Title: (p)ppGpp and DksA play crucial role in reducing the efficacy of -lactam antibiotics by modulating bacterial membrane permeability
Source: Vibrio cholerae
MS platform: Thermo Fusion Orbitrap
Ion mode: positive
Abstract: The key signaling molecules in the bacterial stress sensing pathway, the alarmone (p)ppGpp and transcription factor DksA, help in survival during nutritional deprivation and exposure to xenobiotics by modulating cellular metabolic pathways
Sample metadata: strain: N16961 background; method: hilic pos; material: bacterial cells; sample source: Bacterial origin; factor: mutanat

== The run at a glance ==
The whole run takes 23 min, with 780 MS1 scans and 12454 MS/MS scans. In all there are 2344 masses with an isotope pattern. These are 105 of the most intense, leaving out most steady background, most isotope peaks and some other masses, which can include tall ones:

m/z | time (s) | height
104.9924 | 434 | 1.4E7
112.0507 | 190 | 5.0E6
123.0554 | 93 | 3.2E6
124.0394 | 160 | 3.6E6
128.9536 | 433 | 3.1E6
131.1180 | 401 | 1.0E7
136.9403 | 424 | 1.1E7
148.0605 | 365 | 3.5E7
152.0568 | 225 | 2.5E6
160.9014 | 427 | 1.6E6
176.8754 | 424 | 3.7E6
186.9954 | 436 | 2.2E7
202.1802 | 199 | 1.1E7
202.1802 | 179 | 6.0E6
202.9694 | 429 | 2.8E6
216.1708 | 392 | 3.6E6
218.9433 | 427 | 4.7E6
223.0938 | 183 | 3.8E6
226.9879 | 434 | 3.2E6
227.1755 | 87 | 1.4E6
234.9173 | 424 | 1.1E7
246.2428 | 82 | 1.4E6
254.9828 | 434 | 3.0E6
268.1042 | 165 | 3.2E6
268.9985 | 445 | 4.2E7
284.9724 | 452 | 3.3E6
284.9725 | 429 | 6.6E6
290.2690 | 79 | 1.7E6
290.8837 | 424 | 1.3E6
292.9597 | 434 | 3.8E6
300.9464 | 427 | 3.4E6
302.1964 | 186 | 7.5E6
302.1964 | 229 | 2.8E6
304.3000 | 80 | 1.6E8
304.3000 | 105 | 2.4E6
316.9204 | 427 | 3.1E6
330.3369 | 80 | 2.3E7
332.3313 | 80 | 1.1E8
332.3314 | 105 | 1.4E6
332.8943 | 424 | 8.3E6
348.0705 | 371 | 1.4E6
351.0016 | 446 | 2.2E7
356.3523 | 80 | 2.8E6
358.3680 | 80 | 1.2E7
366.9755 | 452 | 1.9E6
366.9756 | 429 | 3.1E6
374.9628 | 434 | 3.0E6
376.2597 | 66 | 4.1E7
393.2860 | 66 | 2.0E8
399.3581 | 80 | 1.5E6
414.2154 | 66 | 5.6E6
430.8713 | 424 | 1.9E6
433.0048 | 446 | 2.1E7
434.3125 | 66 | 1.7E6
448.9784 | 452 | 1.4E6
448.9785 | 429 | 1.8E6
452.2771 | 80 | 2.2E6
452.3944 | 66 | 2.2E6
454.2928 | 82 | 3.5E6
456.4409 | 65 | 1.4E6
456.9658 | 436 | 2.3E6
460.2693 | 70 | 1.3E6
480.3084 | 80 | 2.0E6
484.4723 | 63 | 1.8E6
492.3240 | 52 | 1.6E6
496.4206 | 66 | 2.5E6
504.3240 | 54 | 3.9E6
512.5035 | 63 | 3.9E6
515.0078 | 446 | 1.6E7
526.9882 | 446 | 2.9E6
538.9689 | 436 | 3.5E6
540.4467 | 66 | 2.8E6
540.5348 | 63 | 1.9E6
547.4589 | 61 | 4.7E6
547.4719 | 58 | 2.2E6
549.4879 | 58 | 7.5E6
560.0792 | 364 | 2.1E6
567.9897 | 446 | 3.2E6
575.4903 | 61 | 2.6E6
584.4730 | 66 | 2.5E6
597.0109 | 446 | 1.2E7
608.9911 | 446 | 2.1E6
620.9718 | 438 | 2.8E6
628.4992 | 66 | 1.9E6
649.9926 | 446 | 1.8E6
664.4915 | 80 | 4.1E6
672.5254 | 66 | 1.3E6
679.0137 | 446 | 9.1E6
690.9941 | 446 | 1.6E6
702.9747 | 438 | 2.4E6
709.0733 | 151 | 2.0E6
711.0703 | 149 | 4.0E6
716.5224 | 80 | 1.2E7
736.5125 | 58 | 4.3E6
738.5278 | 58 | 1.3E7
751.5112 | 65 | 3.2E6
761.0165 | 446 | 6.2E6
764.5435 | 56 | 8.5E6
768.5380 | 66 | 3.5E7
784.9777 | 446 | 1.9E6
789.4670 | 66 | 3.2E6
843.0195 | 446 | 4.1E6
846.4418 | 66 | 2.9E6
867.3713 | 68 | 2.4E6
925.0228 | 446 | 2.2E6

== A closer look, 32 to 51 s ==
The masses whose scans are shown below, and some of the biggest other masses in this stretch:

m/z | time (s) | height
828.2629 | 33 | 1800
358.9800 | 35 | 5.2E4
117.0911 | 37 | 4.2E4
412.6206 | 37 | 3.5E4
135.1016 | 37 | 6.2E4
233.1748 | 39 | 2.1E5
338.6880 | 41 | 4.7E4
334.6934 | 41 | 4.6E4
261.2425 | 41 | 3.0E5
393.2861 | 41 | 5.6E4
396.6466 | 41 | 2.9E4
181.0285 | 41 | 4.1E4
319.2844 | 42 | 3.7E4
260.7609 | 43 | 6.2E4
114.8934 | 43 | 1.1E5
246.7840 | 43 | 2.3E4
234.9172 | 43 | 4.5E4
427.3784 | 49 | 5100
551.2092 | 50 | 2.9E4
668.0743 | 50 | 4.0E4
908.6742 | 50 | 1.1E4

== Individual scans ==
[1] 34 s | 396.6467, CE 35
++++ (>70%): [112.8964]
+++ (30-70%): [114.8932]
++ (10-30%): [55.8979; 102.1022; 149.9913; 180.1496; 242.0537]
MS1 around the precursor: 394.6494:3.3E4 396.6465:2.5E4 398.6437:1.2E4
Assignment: Reads as inorganic or metal-containing ion. A better scan would help confirm this. Estimated probability 0.78.

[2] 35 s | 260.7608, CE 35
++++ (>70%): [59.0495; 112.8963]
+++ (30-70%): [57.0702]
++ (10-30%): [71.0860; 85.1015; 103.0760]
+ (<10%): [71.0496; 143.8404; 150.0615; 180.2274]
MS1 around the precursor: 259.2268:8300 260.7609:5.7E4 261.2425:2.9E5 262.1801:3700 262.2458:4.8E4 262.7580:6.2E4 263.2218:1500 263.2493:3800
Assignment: Unknown. The spectrum may be mixed.

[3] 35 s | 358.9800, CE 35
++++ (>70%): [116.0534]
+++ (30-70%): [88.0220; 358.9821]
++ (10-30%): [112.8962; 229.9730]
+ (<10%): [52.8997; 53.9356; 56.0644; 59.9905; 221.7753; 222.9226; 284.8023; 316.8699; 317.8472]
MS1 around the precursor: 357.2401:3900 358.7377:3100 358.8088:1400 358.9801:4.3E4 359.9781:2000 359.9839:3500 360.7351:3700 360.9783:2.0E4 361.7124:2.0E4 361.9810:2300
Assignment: Likely aluminium adduct ion: AlC15H8O7S+. Estimated probability 0.62.

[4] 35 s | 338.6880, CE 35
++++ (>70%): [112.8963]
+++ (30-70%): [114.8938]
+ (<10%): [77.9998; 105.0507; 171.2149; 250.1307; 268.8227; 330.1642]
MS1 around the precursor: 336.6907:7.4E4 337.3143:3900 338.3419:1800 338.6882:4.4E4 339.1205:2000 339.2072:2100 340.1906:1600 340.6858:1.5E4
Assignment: Reads as inorganic or metal-containing ion. A better scan would help confirm this. Estimated probability 0.78.

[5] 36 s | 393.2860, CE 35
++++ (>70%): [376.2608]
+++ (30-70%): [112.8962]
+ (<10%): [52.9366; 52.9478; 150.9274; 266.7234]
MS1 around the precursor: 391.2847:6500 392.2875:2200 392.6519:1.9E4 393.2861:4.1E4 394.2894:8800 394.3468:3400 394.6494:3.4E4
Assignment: [M+NH4]+ of C21H33N3O3; best candidate, uncertain: CC(C)(C)C(=O)Nc1cc(NC(=O)C(C)(C)C)cc(NC(=O)C(C)(C)C)c1. A better scan would help confirm this. Estimated probability 0.56.
Structure candidates for C21H33N3O3 [M+NH4]+, most likely first: CC(C)(C)C(=O)Nc1cc(NC(=O)C(C)(C)C)cc(NC(=O)C(C)(C)C)c1 0.56 | none of these 0.44
Peaks: 376.2608 = C21H34N3O3+

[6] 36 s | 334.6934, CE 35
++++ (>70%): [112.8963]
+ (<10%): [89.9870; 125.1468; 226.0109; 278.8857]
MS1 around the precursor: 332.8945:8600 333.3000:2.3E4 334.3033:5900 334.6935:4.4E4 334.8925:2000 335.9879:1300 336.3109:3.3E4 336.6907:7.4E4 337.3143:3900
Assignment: Reads as inorganic or metal-containing ion. Estimated probability 0.65.

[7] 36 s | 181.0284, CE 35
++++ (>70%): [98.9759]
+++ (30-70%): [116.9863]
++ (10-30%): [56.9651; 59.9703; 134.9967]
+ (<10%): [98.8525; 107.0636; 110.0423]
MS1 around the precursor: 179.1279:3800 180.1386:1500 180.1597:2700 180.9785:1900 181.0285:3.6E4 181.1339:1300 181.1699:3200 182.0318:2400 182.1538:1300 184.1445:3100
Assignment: Reads as inorganic or metal-containing ion. Estimated probability 0.80.

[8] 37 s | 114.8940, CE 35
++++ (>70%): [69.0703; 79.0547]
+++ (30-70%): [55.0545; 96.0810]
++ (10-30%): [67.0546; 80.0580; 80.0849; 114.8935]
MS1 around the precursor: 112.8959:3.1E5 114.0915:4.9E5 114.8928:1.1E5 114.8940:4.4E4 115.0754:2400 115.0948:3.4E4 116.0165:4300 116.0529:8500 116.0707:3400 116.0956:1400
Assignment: No confident match or formula.

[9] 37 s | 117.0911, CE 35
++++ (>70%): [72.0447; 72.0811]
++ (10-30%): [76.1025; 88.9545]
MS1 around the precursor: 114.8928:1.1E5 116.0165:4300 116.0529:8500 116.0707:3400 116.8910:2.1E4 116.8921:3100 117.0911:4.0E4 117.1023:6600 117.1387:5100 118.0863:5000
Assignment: Ion C6H13O2+, likely [M+H]+ of C6H12O2; structure open. Much of the strong signal is not assigned to this ion.

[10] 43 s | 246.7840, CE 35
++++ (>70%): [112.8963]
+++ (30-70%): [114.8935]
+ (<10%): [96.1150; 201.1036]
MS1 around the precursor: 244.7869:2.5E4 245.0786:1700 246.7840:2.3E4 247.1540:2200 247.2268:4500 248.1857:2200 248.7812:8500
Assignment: Reads as inorganic or metal-containing ion. A better scan would help confirm this. Estimated probability 0.78.

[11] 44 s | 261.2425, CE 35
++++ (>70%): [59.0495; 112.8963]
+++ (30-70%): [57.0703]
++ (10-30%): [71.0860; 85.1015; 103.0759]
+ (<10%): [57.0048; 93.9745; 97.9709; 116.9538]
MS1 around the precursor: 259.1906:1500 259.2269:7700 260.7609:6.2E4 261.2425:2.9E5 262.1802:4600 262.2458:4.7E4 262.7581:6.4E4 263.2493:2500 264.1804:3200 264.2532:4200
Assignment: Ion C15H33O3+, likely [M+H]+ of C15H32O3; structure open. Estimated probability 0.96. Class: Organooxygen compounds.
Structure candidates for C15H32O3 [M+H]+, most likely first: 1-[2-(2-methoxyethoxy)ethoxy]decane, CCCCCCCCCCOCCOCCOC 0.45 | none of these 0.55
Peaks: 57.0703 = C4H9+ | 59.0495 = C3H7O+ | 71.0860 = C5H11+ | 85.1015 = C6H13+ | 103.0759 = C5H11O2+

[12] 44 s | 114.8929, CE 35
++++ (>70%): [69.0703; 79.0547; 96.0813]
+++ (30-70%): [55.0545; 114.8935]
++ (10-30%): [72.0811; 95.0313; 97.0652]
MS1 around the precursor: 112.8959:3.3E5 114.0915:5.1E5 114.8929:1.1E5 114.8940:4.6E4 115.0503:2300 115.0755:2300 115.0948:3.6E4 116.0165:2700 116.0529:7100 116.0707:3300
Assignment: No confident match or formula.

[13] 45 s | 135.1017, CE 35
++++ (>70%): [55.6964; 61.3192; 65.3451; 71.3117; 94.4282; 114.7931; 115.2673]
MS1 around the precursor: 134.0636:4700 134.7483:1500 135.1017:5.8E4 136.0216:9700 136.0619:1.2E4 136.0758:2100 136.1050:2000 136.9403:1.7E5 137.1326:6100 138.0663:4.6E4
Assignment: Ion formula probably C6H15O3+. A better scan would help confirm this. Much of the strong signal is not assigned to this ion.

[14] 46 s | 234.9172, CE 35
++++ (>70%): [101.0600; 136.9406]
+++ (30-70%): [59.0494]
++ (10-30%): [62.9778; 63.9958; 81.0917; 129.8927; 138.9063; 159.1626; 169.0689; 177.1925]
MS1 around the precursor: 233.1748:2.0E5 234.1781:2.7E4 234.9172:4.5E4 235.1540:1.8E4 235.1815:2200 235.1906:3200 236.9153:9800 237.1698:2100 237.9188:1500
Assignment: Precursor loses H3PO4 to 136.9406. The spectrum may be mixed.

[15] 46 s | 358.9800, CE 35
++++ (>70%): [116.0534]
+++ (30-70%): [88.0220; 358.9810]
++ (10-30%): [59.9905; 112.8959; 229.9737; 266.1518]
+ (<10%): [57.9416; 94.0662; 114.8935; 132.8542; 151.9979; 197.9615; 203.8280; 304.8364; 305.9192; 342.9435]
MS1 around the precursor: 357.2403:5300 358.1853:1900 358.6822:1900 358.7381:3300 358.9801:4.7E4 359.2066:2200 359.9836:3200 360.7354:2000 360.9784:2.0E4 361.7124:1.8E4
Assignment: Likely aluminium adduct ion: AlC15H8O7S+. Estimated probability 0.62.

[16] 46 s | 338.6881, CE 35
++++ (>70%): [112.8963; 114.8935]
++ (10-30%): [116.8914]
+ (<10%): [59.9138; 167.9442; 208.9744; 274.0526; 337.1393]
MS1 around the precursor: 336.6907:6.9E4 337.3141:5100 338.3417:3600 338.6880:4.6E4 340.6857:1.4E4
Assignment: Reads as inorganic or metal-containing ion. A better scan would help confirm this. Estimated probability 0.78.

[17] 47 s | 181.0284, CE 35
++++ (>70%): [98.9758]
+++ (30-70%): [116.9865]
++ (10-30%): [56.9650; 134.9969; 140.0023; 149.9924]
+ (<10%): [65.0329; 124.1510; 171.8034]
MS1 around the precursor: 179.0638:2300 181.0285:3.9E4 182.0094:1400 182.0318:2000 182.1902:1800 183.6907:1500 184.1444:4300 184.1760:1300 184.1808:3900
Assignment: Reads as inorganic or metal-containing ion. Estimated probability 0.80.

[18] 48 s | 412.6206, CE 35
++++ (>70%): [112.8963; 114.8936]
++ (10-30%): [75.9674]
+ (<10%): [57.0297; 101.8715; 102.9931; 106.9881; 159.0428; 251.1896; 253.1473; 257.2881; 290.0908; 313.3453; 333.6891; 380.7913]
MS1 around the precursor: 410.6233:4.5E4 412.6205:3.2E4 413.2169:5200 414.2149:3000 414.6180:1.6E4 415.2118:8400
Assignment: Reads as inorganic or metal-containing ion. A better scan would help confirm this. Estimated probability 0.78.

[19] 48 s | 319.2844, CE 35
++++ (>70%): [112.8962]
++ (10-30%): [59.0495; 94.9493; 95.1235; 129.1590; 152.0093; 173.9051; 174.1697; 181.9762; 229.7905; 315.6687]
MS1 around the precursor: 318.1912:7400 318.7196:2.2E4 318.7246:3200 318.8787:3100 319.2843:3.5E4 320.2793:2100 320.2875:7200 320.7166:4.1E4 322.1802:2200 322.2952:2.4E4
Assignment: The ion is C18H39O4+. A better scan would help confirm this. Much of the strong signal is not assigned to this ion.

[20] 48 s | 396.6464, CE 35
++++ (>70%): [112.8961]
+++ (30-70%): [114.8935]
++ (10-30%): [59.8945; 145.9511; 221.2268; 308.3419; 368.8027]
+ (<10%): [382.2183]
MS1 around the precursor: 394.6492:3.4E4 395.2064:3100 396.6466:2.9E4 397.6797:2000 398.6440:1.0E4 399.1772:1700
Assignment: Reads as inorganic or metal-containing ion. Estimated probability 0.65.

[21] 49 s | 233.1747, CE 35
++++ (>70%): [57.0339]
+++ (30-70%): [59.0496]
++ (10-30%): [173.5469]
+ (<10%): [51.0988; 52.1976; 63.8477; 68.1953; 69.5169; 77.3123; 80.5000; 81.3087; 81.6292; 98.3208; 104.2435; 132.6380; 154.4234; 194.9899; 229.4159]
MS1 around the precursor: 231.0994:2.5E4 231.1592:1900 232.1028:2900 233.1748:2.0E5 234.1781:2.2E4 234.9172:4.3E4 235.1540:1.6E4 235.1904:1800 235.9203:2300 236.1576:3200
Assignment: The ion is C12H25O4+. Estimated probability 0.97.
Peaks: 57.0339 = C3H5O+ | 59.0496 = C3H7O+

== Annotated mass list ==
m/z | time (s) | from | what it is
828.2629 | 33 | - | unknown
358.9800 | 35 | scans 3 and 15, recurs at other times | probably an aluminium adduct ion (perhaps background, or a peak's tail)
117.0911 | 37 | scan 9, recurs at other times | probably C6H12O2 [M+H]+ (the spectrum may be mixed) (perhaps background, or a peak's tail)
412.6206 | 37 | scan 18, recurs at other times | probably an inorganic or metal-containing ion (perhaps background, or a peak's tail)
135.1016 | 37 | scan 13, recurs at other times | tentatively C6H15O3+ (the spectrum may be mixed) (perhaps background, or a peak's tail)
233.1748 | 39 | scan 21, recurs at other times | C12H25O4+ (perhaps background, or a peak's tail)
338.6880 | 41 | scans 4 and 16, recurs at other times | probably an inorganic or metal-containing ion (perhaps background, or a peak's tail)
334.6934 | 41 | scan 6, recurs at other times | probably an inorganic or metal-containing ion (perhaps background, or a peak's tail)
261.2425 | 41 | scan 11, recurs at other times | probably C15H32O3 [M+H]+ (perhaps background, or a peak's tail)
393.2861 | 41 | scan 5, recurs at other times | tentatively CC(C)(C)C(=O)Nc1cc(NC(=O)C(C)(C)C)cc(NC(=O)C(C)(C)C)c1, C21H33N3O3 [M+NH4]+, usually a lab contaminant (perhaps background, or a peak's tail)
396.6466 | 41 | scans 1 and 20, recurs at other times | probably an inorganic or metal-containing ion (perhaps background, or a peak's tail)
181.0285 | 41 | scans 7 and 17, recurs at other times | probably an inorganic or metal-containing ion (perhaps background, or a peak's tail)
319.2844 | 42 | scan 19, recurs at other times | probably C18H39O4+ (the spectrum may be mixed) (perhaps background, or a peak's tail)
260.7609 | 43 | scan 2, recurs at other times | unknown (perhaps background, or a peak's tail)
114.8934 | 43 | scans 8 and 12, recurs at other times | unknown (perhaps background, or a peak's tail)
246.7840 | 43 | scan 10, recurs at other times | probably an inorganic or metal-containing ion (perhaps background, or a peak's tail)
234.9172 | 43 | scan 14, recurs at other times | unknown (perhaps background, or a peak's tail)
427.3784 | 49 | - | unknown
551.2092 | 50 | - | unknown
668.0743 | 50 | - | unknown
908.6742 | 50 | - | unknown